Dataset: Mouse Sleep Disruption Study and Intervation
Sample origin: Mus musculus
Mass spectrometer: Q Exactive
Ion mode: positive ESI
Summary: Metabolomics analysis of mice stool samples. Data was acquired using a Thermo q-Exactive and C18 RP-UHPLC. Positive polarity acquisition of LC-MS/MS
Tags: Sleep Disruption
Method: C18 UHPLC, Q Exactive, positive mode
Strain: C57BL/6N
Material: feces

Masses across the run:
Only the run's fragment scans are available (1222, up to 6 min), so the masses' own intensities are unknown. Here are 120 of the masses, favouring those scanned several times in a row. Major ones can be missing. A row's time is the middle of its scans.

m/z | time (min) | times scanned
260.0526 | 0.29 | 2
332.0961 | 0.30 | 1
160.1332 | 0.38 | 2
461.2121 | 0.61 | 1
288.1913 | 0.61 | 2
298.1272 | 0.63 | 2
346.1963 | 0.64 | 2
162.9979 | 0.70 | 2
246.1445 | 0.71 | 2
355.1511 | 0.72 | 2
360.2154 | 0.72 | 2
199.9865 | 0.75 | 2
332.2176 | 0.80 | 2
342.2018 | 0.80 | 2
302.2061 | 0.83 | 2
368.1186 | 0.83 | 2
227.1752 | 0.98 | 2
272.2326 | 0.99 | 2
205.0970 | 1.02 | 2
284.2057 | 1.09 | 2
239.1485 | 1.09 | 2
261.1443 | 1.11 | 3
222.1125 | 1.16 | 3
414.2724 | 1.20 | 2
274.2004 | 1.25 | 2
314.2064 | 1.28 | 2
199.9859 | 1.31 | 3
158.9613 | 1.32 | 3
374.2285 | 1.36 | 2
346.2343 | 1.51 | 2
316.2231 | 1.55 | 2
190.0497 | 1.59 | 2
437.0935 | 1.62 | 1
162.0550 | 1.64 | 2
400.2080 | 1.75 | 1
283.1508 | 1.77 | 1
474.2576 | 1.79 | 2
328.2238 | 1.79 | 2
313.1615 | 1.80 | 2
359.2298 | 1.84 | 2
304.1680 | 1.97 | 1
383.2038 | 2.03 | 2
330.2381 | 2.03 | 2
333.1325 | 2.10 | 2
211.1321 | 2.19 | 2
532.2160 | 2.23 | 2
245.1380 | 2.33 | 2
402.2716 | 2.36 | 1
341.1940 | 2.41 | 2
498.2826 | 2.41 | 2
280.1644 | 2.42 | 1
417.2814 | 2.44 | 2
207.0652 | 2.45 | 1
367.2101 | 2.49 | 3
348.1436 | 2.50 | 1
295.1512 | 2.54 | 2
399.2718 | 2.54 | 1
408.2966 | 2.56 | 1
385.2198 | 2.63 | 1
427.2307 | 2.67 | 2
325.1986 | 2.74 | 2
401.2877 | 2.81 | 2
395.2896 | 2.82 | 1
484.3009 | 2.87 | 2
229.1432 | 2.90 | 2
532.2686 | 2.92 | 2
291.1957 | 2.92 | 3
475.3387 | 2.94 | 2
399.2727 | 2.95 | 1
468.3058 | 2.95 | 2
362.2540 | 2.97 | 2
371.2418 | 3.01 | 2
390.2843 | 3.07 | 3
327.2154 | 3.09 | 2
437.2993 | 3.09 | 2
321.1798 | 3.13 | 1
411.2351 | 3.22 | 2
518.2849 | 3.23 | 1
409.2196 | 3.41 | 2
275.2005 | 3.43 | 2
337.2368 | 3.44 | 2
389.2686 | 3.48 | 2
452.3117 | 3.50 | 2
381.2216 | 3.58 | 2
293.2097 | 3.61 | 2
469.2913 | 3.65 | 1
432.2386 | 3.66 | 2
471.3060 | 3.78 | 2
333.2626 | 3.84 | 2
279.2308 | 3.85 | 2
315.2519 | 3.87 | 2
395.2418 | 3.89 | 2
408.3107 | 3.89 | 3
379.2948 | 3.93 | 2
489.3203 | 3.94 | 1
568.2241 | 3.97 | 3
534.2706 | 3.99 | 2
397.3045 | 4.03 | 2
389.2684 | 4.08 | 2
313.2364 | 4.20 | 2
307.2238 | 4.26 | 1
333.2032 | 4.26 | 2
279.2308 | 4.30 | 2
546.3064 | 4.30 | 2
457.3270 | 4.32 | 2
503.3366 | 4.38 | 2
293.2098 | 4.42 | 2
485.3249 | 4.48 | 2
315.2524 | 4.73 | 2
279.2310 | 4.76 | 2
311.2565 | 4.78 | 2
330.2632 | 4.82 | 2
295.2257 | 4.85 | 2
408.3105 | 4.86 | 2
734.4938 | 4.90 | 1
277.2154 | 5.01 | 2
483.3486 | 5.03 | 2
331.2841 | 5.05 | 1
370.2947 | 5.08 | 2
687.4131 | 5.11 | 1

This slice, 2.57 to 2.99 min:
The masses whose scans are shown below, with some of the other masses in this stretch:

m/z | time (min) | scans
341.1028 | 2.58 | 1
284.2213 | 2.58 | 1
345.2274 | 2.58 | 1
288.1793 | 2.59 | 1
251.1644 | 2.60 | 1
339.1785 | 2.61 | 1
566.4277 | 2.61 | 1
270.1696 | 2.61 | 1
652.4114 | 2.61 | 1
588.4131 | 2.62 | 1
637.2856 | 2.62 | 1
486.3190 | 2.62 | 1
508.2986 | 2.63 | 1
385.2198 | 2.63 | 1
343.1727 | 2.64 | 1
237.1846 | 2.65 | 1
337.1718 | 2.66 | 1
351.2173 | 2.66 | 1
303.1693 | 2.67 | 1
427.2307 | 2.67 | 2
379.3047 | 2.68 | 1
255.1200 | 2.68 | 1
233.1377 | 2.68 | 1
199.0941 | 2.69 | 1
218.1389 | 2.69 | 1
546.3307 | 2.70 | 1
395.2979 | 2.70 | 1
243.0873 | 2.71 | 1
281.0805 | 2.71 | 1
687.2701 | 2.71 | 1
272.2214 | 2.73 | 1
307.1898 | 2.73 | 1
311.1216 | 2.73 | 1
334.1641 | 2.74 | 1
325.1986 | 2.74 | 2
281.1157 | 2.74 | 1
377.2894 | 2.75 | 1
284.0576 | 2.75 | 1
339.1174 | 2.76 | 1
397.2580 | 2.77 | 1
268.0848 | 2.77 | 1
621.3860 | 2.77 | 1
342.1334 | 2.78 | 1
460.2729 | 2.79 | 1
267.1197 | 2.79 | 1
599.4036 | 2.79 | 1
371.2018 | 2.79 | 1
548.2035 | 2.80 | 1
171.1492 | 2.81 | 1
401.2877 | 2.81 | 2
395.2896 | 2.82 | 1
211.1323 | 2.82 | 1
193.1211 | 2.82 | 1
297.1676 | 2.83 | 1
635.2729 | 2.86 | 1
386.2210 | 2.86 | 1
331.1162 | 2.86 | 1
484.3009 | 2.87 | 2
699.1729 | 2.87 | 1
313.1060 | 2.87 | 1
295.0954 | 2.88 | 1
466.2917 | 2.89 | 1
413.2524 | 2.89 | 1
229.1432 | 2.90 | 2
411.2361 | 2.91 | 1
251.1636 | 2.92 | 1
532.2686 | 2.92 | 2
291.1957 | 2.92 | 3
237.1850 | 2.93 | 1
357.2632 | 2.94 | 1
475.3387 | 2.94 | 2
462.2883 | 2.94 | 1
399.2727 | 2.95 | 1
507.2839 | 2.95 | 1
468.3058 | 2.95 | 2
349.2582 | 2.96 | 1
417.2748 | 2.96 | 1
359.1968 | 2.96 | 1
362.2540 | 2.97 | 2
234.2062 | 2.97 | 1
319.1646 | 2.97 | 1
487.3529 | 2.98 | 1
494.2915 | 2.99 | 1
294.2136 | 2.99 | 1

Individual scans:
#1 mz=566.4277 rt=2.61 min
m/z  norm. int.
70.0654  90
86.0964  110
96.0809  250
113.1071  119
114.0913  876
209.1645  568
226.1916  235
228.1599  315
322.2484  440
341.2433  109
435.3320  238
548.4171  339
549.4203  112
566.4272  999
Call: Tentatively O=C1CCCCCNC(=O)CCCCCNC(=O)CCCCCNC(=O)CCCCCNC(=O)CCCCCN1 (C30H55N5O5, [M+H]+). Confidence 0.57.
Peak formulas, by exact mass: 70.0654 = C4H8N+; 86.0964 = C5H12N+; 96.0809 = C6H10N+; 113.1071 = C6H13N2+; 114.0913 = C6H12NO+; 209.1645 = C12H21N2O+; 226.1916 = C12H24N3O+; 228.1599 = C12H22NO3+; 322.2484 = C18H32N3O2+; 341.2433 = C18H33N2O4+; 435.3320 = C24H43N4O3+; 548.4171 = C30H54N5O4+ (loss of H2O); 566.4272 = precursor
Ranked candidates for C30H55N5O5 [M+H]+: O=C1CCCCCNC(=O)CCCCCNC(=O)CCCCCNC(=O)CCCCCNC(=O)CCCCCN1 0.57; other 0.43

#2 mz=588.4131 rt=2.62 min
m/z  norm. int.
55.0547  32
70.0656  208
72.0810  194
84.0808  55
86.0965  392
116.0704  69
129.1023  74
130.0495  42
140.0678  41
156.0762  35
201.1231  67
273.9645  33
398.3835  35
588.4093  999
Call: Elutes with scan 1, and together they fit one molecule, C30H55N5O5, as [M+H]+ there and [M+Na]+ here. So this ion is probably C30H55N5NaO5+.
Peak formulas, by exact mass: 55.0547 = C4H7+; 70.0656 = C4H8N+; 72.0810 = C4H10N+; 84.0808 = C5H10N+; 86.0965 = C5H12N+; 116.0704 = C5H10NO2+; 129.1023 = C6H13N2O+; 130.0495 = C5H8NO3+; 140.0678 = C5H11NNaO2+; 156.0762 = C6H10N3O2+; 201.1231 = C9H17N2O3+; 398.3835 = C22H48N5O+; 588.4093 = precursor

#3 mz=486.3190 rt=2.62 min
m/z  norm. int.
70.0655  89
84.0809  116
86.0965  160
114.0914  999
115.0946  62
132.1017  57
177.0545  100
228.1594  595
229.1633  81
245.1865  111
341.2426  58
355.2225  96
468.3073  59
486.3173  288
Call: Tentatively O=C(O)CCCCCNC(=O)CCCCCNC(=O)CCCCCNC(=O)CCCCC(=O)O (C24H43N3O7, [M+H]+). Confidence 0.67. Class: Carboxylic acids and derivatives.
Peak formulas, by exact mass: 70.0655 = C4H8N+; 84.0809 = C5H10N+; 86.0965 = C5H12N+; 114.0914 = C6H12NO+; 132.1017 = C6H14NO2+; 177.0545 = C10H9O3+; 228.1594 = C12H22NO3+; 245.1865 = C12H25N2O3+; 341.2426 = C18H33N2O4+; 355.2225 = C18H31N2O5+; 468.3073 = C24H42N3O6+ (loss of H2O); 486.3173 = precursor
Ranked candidates for C24H43N3O7 [M+H]+: O=C(O)CCCCCNC(=O)CCCCCNC(=O)CCCCCNC(=O)CCCCC(=O)O 0.67; other 0.33

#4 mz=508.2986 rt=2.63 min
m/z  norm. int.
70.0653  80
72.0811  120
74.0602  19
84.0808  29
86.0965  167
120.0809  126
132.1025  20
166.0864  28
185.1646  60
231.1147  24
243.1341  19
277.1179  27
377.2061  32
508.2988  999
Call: Comes out with scan 3, and the two masses fit one molecule, C24H43N3O7, as [M+H]+ there and [M+Na]+ here. Tentatively O=C(O)CCCCCNC(=O)CCCCCNC(=O)CCCCCNC(=O)CCCCC(=O)O (C24H43N3O7, [M+Na]+). Another ion of the same compound would help confirm this. Confidence 0.66.
Peak formulas, by exact mass: 70.0653 = C4H8N+; 72.0811 = C4H10N+; 74.0602 = C3H8NO+; 84.0808 = C5H10N+; 86.0965 = C5H12N+; 120.0809 = C8H10N+; 132.1025 = C6H14NO2+; 166.0864 = C9H12NO2+; 185.1646 = C10H21N2O+; 508.2988 = precursor

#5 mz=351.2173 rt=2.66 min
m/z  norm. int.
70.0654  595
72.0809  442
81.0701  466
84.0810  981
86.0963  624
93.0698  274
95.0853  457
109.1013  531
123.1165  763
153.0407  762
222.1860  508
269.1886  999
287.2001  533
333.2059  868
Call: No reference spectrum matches. Tentative formulas, best first: C21H27N4O+ 0.62. If right, neutral C21H26N4O, [M+H]+. If C21H27N4O+: peaks explained: 333.2059 C21H25N4+, 123.1165 C9H15+, 109.1013 C8H13+, 95.0853 C7H11+, 93.0698 C7H9+, 86.0963 C5H12N+, 84.0810 C5H10N+, 81.0701 C6H9+, 72.0809 C4H10N+, 70.0654 C4H8N+. Mass differences fit H2O to 333.2059.

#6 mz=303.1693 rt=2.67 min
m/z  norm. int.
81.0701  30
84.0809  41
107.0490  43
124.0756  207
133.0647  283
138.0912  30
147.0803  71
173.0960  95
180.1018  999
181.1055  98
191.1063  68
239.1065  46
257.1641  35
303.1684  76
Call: Best ion formula, uncertain: C17H23N2O3+. Confidence 0.53.
Peak formulas, by exact mass: 84.0809 = C5H10N+; 107.0490 = C7H7O+; 124.0756 = C7H10NO+; 133.0647 = C9H9O+; 147.0803 = C10H11O+; 173.0960 = C12H13O+; 180.1018 = C10H14NO2+; 191.1063 = C12H15O2+; 239.1065 = C16H15O2+; 303.1684 = precursor

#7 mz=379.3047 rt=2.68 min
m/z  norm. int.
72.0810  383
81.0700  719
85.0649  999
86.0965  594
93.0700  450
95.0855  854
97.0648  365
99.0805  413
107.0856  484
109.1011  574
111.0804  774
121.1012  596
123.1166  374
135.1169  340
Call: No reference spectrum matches. Formula: undetermined. By mass alone: 135.1169 C10H15+, 123.1166 C9H15+, 121.1012 C9H13+, 109.1011 C8H13+, 107.0856 C8H11+, 95.0855 C7H11+, 93.0700 C7H9+, 86.0965 C5H12N+, 81.0700 C6H9+, 72.0810 C4H10N+. Possible markers: 86.0965 (leucine or isoleucine immonium).

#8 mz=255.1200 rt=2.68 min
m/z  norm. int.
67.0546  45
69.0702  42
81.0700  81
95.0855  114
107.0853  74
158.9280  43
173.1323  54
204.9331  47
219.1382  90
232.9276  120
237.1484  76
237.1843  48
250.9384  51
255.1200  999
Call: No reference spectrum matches. Formula: undetermined. By mass alone: 95.0855 C7H11+, 81.0700 C6H9+, 69.0702 C5H9+, 67.0546 C5H7+.

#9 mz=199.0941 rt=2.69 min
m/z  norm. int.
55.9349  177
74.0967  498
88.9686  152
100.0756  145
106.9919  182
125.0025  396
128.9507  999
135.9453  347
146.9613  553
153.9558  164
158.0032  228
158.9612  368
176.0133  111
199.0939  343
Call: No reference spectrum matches. Formula: undetermined.

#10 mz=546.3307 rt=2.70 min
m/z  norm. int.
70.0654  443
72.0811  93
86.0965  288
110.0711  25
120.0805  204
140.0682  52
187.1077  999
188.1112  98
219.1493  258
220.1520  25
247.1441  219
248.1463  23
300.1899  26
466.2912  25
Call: Composition C28H44N5O6+; not identified further. Confidence 0.91.
Peak formulas, by exact mass: 70.0654 = C4H8N+; 72.0811 = C4H10N+; 86.0965 = C5H12N+; 120.0805 = C8H10N+; 187.1077 = C8H15N2O3+; 219.1493 = C13H19N2O+; 247.1441 = C14H19N2O2+

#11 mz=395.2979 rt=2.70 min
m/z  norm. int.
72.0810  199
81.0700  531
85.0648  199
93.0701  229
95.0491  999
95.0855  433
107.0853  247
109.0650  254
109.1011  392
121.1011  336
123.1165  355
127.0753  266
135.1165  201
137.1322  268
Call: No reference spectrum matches. Formula: undetermined. By mass alone: 137.1322 C10H17+, 135.1165 C10H15+, 123.1165 C9H15+, 121.1011 C9H13+, 109.1011 C8H13+, 107.0853 C8H11+, 95.0855 C7H11+, 93.0701 C7H9+, 81.0700 C6H9+, 72.0810 C4H10N+.

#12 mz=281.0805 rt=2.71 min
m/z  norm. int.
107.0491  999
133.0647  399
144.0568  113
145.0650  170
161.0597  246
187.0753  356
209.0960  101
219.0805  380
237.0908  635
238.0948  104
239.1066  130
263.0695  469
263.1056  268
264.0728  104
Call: Composition C17H13O4+; not identified further. Confidence 1.00.
Peak formulas, by exact mass: 107.0491 = C7H7O+; 133.0647 = C9H9O+; 144.0568 = C10H8O+•; 145.0650 = C10H9O+; 161.0597 = C10H9O2+; 209.0960 = C15H13O+ (loss of C2O3); 219.0805 = C16H11O+ (loss of CH2O3); 237.0908 = C16H13O2+ (loss of CO2); 263.0695 = C17H11O3+ (loss of H2O)

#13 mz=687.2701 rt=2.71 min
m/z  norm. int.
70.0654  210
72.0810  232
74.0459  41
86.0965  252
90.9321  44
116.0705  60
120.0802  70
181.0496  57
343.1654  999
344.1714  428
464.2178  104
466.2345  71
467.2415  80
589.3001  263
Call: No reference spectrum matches. Formula: undetermined. By mass alone: 120.0802 C8H10N+, 116.0705 C5H10NO2+, 86.0965 C5H12N+, 72.0810 C4H10N+, 70.0654 C4H8N+. Possible markers: 86.0965 (leucine or isoleucine immonium), 70.0654 (proline immonium).

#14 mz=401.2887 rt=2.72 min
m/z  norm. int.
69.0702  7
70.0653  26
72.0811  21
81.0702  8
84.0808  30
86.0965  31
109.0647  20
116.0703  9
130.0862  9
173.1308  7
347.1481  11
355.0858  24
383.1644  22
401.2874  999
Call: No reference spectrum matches. Formula: undetermined. By mass alone: 116.0703 C5H10NO2+, 86.0965 C5H12N+, 84.0808 C5H10N+, 81.0702 C6H9+, 72.0811 C4H10N+, 70.0653 C4H8N+, 69.0702 C5H9+. Possible markers: 86.0965 (leucine or isoleucine immonium), 84.0808 (lysine or pipecolate immonium), 70.0653 (proline immonium).

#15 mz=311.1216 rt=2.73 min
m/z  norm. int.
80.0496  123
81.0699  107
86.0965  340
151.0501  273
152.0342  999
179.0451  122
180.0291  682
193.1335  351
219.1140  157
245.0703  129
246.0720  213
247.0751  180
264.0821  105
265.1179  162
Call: Ion C14H19N2O6+, likely [M+H]+ of C14H18N2O6; structure open. This scan alone may not settle the call. Confidence 0.76.
Peak formulas, by exact mass: 80.0496 = C5H6N+; 81.0699 = C6H9+; 86.0965 = C5H12N+; 151.0501 = C7H7N2O2+; 152.0342 = C7H6NO3+; 179.0451 = C8H7N2O3+; 180.0291 = C8H6NO4+; 193.1335 = C11H17N2O+; 219.1140 = C12H15N2O2+ (loss of C2H4O4); 265.1179 = C13H17N2O4+ (loss of CH2O2)

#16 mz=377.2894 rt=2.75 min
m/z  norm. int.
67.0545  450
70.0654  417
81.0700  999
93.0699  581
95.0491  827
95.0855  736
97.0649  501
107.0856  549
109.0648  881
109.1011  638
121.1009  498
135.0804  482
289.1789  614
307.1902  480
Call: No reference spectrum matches. Formula: undetermined. By mass alone: 121.1009 C9H13+, 109.1011 C8H13+, 107.0856 C8H11+, 95.0855 C7H11+, 93.0699 C7H9+, 81.0700 C6H9+, 70.0654 C4H8N+, 67.0545 C5H7+. Possible markers: 70.0654 (proline immonium).

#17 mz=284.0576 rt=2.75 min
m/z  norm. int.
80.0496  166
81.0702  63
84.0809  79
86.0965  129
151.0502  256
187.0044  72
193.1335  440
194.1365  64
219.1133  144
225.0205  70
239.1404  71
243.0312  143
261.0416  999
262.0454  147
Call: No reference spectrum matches. Formula: undetermined. By mass alone: 84.0809 C5H10N+, 81.0702 C6H9+, 80.0496 C5H6N+.

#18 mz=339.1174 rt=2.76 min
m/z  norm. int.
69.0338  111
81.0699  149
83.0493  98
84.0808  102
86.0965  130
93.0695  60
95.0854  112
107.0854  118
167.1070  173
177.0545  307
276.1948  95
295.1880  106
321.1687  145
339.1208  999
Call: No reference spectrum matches. Tentative formulas, best first: C15H19N2O7+ 0.09. By mass alone: 107.0854 C8H11+, 95.0854 C7H11+, 93.0695 C7H9+, 86.0965 C5H12N+, 84.0808 C5H10N+, 81.0699 C6H9+. Possible markers: 86.0965 (leucine or isoleucine immonium), 84.0808 (lysine or pipecolate immonium).

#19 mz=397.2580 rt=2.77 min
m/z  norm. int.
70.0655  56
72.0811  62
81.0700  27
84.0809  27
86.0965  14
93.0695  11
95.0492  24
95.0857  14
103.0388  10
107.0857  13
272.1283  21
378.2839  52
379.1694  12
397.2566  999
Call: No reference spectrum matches. Formula: undetermined. By mass alone: 107.0857 C8H11+, 103.0388 C4H7O3+, 95.0857 C7H11+, 93.0695 C7H9+, 86.0965 C5H12N+, 84.0809 C5H10N+, 81.0700 C6H9+, 72.0811 C4H10N+, 70.0655 C4H8N+. Possible markers: 86.0965 (leucine or isoleucine immonium), 84.0809 (lysine or pipecolate immonium), 70.0655 (proline immonium).

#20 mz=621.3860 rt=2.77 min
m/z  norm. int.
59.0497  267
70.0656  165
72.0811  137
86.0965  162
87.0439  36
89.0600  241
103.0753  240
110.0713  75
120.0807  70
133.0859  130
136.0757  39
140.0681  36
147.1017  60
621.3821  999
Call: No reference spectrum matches. Formula: undetermined. By mass alone: 120.0807 C8H10N+, 89.0600 C4H9O2+, 87.0439 C4H7O2+, 86.0965 C5H12N+, 72.0811 C4H10N+, 70.0656 C4H8N+, 59.0497 C3H7O+. Possible markers: 120.0807 (phenylalanine immonium), 89.0600 (polyethylene glycol unit), 86.0965 (leucine or isoleucine immonium).

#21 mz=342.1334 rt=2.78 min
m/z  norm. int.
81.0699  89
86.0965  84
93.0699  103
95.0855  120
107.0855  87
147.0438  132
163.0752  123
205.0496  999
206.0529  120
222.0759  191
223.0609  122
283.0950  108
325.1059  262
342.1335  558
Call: Tentatively O=C1CC(c2ccc(O)cc2)Oc2cc(O)c(C3CCCN3)c(O)c21 (C19H19NO5, [M+H]+). Confidence 0.56.
Peak formulas, by exact mass: 81.0699 = C6H9+; 86.0965 = C5H12N+; 93.0699 = C7H9+; 95.0855 = C7H11+; 107.0855 = C8H11+; 147.0438 = C9H7O2+; 163.0752 = C10H11O2+; 205.0496 = C11H9O4+; 222.0759 = C11H12NO4+; 223.0609 = C11H11O5+; 283.0950 = C17H15O4+ (loss of C2H5NO); 325.1059 = C19H17O5+ (loss of NH3); 342.1335 = precursor
Ranked candidates for C19H19NO5 [M+H]+: O=C1CC(c2ccc(O)cc2)Oc2cc(O)c(C3CCCN3)c(O)c21 0.56; other 0.44

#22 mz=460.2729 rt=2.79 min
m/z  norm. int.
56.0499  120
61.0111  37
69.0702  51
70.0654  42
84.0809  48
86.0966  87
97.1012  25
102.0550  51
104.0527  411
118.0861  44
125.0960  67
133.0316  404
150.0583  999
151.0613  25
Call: Best ion formula, uncertain: C23H42NO6S+. Confidence 0.76. Class: Carboxylic acids and derivatives.
Peak formulas, by exact mass: 56.0499 = C3H6N+; 69.0702 = C5H9+; 70.0654 = C4H8N+; 84.0809 = C5H10N+; 86.0966 = C5H12N+; 102.0550 = C4H8NO2+; 104.0527 = C4H10NS+; 118.0861 = C5H12NO2+; 125.0960 = C8H13O+; 133.0316 = C5H9O2S+; 150.0583 = C5H12NO2S+

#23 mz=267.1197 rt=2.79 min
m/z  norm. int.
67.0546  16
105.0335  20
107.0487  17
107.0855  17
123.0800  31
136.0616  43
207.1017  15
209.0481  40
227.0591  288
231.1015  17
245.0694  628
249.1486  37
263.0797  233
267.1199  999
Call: Best ion formula, uncertain: C12H20NaO5+. Another ion of the same compound would help confirm this. Much of the strong signal is not assigned to this ion.

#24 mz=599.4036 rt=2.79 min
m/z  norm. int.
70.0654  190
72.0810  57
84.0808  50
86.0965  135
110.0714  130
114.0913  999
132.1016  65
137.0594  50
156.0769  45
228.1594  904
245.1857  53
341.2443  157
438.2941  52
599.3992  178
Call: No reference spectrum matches. Tentative formulas, best first: C35H55N2O6+ 0.12. By mass alone: 86.0965 C5H12N+, 84.0808 C5H10N+, 72.0810 C4H10N+, 70.0654 C4H8N+. Possible markers: 70.0654 (proline immonium).

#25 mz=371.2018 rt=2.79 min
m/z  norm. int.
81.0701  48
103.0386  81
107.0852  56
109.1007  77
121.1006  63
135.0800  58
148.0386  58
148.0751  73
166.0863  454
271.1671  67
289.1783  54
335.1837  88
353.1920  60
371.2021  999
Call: Best ion formula, uncertain: C17H32NaO7+. This scan alone may not settle the call. Confidence 0.74.
Peak formulas, by exact mass: 81.0701 = C6H9+; 103.0386 = C4H7O3+; 107.0852 = C8H11+; 109.1007 = C8H13+; 121.1006 = C9H13+; 135.0800 = C9H11O+; 353.1920 = C17H30NaO6+ (loss of H2O); 371.2021 = precursor

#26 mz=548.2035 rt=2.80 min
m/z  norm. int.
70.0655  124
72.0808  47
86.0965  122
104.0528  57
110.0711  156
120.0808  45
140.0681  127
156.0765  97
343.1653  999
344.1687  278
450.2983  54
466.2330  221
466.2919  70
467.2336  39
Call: Ion C29H30N3O8+, likely [M+H]+ of C29H29N3O8; structure open. This scan alone may not settle the call. Confidence 0.76.
Peak formulas, by exact mass: 70.0655 = C4H8N+; 72.0808 = C4H10N+; 86.0965 = C5H12N+; 110.0711 = C5H8N3+; 120.0808 = C8H10N+; 156.0765 = C6H10N3O2+; 343.1653 = C19H23N2O4+
Ranked candidates for C29H29N3O8 [M+H]+: CC(=O)NC1Cc2cccc(c2)Oc2cc(ccc2O)CC(C(=O)O)NC(=O)C(Cc2ccc(O)cc2)NC1=O 0.26; CC(=O)NC1Cc2ccc(cc2)Oc2cc(ccc2O)CC(C(=O)O)N=C(O)C(Cc2ccc(O)cc2)N=C1O 0.14; other 0.60

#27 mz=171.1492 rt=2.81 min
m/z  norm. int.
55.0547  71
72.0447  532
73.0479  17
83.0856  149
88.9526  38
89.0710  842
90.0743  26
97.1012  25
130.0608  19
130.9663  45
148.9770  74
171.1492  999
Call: Ion C9H19N2O+, likely [M+H]+ of C9H18N2O; structure open. Confidence 0.89.
Peak formulas, by exact mass: 55.0547 = C4H7+; 72.0447 = C3H6NO+ (loss of C6H13N); 83.0856 = C6H11+ (loss of C3H8N2O); 89.0710 = C3H9N2O+ (loss of C6H10); 171.1492 = precursor
Ranked candidates for C9H18N2O [M+H]+: 3-Cyclohexyl-1,1-dimethylurea, CN(C)C(=O)NC1CCCCC1 0.28; other 0.72

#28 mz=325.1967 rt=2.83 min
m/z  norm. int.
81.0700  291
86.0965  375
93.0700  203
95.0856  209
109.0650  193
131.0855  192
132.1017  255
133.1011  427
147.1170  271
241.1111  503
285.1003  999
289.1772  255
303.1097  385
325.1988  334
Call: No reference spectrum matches. Formula: undetermined. Mass differences fit 2 H2O to 289.1772. By mass alone: 147.1170 C11H15+, 133.1011 C10H13+, 131.0855 C10H11+, 95.0856 C7H11+, 93.0700 C7H9+, 86.0965 C5H12N+, 81.0700 C6H9+. Possible markers: 86.0965 (leucine or isoleucine immonium).

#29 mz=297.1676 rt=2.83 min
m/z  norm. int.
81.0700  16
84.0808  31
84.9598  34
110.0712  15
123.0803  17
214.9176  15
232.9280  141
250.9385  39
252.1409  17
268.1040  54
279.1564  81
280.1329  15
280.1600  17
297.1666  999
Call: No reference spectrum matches. Formula: undetermined. Mass differences fit H2O to 279.1564. By mass alone: 84.0808 C5H10N+, 81.0700 C6H9+. Possible markers: 84.0808 (lysine or pipecolate immonium).

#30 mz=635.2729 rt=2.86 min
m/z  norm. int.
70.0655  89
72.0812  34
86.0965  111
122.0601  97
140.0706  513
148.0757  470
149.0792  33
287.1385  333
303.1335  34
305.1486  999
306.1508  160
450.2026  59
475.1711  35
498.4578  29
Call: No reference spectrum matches. Formula: undetermined. By mass alone: 86.0965 C5H12N+, 70.0655 C4H8N+.

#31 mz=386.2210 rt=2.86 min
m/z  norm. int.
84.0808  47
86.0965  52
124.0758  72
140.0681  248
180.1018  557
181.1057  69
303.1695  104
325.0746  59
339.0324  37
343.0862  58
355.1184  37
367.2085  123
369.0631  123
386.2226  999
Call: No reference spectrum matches. Formula: undetermined. By mass alone: 86.0965 C5H12N+, 84.0808 C5H10N+.

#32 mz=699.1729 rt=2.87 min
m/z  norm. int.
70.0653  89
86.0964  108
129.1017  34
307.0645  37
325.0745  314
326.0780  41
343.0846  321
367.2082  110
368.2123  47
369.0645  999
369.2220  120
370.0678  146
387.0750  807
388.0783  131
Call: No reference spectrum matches. Tentative formulas, best first: C38H32KN2O9+ 0.10. By mass alone: 86.0964 C5H12N+, 70.0653 C4H8N+.

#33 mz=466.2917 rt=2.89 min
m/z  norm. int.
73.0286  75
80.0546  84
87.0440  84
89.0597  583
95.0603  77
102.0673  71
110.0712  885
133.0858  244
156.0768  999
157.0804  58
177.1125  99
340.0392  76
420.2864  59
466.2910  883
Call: Best ion formula, uncertain: C24H40N3O6+. Confidence 0.53.
Peak formulas, by exact mass: 73.0286 = C3H5O2+; 87.0440 = C4H7O2+; 95.0603 = C5H7N2+; 110.0712 = C5H8N3+; 156.0768 = C6H10N3O2+; 420.2864 = C23H38N3O4+ (loss of CH2O2); 466.2910 = precursor

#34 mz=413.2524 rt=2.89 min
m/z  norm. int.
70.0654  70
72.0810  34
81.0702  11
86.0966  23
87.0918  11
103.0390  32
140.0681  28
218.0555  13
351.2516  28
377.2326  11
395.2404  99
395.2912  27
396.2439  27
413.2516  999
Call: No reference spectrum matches. Tentative formulas, best first: C21H34N4NaO3+ 0.09. Mass differences fit H2O to 395.2404, 2 H2O to 377.2326. By mass alone: 103.0390 C4H7O3+, 87.0918 C4H11N2+, 86.0966 C5H12N+, 81.0702 C6H9+, 72.0810 C4H10N+, 70.0654 C4H8N+. Possible markers: 86.0966 (leucine or isoleucine immonium), 70.0654 (proline immonium).

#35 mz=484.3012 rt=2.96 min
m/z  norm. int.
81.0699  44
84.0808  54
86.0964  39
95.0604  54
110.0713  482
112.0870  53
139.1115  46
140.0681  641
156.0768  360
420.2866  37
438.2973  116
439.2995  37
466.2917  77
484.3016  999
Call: Ion C24H42N3O7+, likely [M+H]+ of C24H41N3O7; structure open. This scan alone may not settle the call. Confidence 0.70.
Peak formulas, by exact mass: 81.0699 = C6H9+; 84.0808 = C5H10N+; 86.0964 = C5H12N+; 95.0604 = C5H7N2+; 110.0713 = C5H8N3+; 112.0870 = C5H10N3+; 139.1115 = C9H15O+; 156.0768 = C6H10N3O2+; 420.2866 = C23H38N3O4+ (loss of CH2O2 + H2O); 438.2973 = C23H40N3O5+ (loss of CH2O2); 466.2917 = C24H40N3O6+ (loss of H2O); 484.3016 = precursor

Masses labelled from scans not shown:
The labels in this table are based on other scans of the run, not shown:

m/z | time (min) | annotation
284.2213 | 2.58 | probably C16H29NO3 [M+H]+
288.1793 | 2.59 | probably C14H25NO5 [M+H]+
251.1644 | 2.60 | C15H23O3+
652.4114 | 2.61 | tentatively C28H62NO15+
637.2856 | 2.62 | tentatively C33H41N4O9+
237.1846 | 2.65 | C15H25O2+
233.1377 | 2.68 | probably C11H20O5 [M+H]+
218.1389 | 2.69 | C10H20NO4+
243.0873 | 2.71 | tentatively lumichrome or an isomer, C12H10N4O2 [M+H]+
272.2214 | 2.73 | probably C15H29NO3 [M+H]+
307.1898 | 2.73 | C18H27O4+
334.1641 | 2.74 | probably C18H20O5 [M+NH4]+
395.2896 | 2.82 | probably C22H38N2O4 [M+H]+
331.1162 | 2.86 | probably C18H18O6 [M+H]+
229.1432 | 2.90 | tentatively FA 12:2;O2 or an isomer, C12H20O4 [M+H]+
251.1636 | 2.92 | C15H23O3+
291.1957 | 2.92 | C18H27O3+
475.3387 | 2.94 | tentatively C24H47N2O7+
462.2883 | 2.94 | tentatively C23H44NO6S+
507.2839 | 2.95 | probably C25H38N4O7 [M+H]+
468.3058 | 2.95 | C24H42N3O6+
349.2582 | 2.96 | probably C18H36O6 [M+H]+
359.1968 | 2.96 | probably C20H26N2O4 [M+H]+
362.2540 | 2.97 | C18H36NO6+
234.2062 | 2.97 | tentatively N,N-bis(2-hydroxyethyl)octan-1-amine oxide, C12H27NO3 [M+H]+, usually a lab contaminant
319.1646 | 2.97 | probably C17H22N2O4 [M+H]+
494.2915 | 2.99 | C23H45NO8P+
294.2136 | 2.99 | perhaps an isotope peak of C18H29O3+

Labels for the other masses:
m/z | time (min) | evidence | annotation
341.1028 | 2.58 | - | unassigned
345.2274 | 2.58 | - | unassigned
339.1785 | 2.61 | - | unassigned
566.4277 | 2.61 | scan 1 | tentatively O=C1CCCCCNC(=O)CCCCCNC(=O)CCCCCNC(=O)CCCCCNC(=O)CCCCCN1, C30H55N5O5 [M+H]+, usually a lab contaminant
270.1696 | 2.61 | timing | probably [M+H-H2O]+ of the molecule that gives 288.1793 (C14H25NO5)
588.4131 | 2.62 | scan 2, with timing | probably [M+Na]+ of the molecule that gives 566.4277 (C30H55N5O5), usually a lab contaminant
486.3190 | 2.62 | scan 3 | tentatively O=C(O)CCCCCNC(=O)CCCCCNC(=O)CCCCCNC(=O)CCCCC(=O)O, C24H43N3O7 [M+H]+, usually a lab contaminant
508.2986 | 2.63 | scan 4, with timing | probably [M+Na]+ of the molecule that gives 486.3190 (C24H43N3O7), usually a lab contaminant
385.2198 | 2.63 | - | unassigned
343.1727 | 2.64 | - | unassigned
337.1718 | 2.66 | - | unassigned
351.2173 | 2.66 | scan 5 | unassigned
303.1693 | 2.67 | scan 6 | tentatively C17H23N2O3+
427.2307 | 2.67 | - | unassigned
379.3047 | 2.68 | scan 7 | unassigned
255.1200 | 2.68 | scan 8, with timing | probably [M+Na]+ of the molecule that gives 233.1377 (C11H20O5)
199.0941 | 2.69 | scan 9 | unassigned
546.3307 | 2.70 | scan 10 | C28H44N5O6+
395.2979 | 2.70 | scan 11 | unassigned
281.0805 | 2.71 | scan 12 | C17H13O4+
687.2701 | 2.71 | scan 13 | unassigned
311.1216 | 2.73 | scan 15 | probably C14H18N2O6 [M+H]+
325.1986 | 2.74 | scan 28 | unassigned
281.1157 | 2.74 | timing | probably [M+H-2H2O]+ of the molecule that gives 334.1641 (C18H20O5)
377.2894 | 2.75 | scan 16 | unassigned
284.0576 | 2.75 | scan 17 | unassigned
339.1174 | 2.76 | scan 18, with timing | probably [M+Na]+ of the molecule that gives 334.1641 (C18H20O5)
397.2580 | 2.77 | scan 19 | unassigned
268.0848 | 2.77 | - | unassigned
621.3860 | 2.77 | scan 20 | unassigned
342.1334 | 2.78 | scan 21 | tentatively O=C1CC(c2ccc(O)cc2)Oc2cc(O)c(C3CCCN3)c(O)c21, C19H19NO5 [M+H]+
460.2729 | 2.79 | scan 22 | tentatively C23H42NO6S+
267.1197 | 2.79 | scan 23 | tentatively C12H20NaO5+ (the spectrum may be mixed)
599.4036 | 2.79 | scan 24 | unassigned
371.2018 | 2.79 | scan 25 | tentatively C17H32NaO7+
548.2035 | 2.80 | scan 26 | probably C29H29N3O8 [M+H]+
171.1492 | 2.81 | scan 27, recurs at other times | probably C9H18N2O [M+H]+ (perhaps background, or a peak's tail)
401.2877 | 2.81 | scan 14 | unassigned
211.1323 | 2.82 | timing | probably [M+H-H2O]+ of the molecule that gives 229.1432 (tentatively FA 12:2;O2 or an isomer)
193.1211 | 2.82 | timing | probably [M+H-2H2O]+ of the molecule that gives 229.1432 (tentatively FA 12:2;O2 or an isomer)
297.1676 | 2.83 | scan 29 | unassigned
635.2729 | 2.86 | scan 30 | unassigned
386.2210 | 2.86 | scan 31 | unassigned
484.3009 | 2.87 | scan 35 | probably C24H41N3O7 [M+H]+
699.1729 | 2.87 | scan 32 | unassigned
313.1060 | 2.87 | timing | probably [M+H-H2O]+ of the molecule that gives 331.1162 (C18H18O6)
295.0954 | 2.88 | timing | probably [M+H-2H2O]+ of the molecule that gives 331.1162 (C18H18O6)
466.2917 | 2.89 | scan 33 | tentatively C24H40N3O6+
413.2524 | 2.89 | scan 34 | unassigned
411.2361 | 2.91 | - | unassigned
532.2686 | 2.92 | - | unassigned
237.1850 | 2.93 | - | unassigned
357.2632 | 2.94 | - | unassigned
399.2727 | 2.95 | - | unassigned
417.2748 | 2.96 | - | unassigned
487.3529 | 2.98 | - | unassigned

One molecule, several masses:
- At 2.59 min, 2 masses probably come from one molecule, C14H25NO5: 288.1793 [M+H]+ and 270.1696 [M+H-H2O]+.
- At 2.61 min, 2 masses probably come from one molecule, tentatively O=C1CCCCCNC(=O)CCCCCNC(=O)CCCCCNC(=O)CCCCCNC(=O)CCCCCN1 (C30H55N5O5), usually a lab contaminant: 566.4277 [M+H]+ and 588.4131 [M+Na]+.
- At 2.62 min, 2 masses probably come from one molecule, tentatively O=C(O)CCCCCNC(=O)CCCCCNC(=O)CCCCCNC(=O)CCCCC(=O)O (C24H43N3O7), usually a lab contaminant: 486.3190 [M+H]+ and 508.2986 [M+Na]+.
- At 2.68 min, 2 masses probably come from one molecule, C11H20O5: 233.1377 [M+H]+ and 255.1200 [M+Na]+.
- At 2.74 min, 3 masses probably come from one molecule, C18H20O5: 334.1641 [M+NH4]+, 339.1174 [M+Na]+ and 281.1157 [M+H-2H2O]+.
- At 2.86 min, 3 masses probably come from one molecule, C18H18O6: 331.1162 [M+H]+, 313.1060 [M+H-H2O]+ and 295.0954 [M+H-2H2O]+.
- At 2.90 min, 3 masses probably come from one molecule, tentatively FA 12:2;O2 or an isomer (C12H20O4): 229.1432 [M+H]+, 211.1323 [M+H-H2O]+ and 193.1211 [M+H-2H2O]+.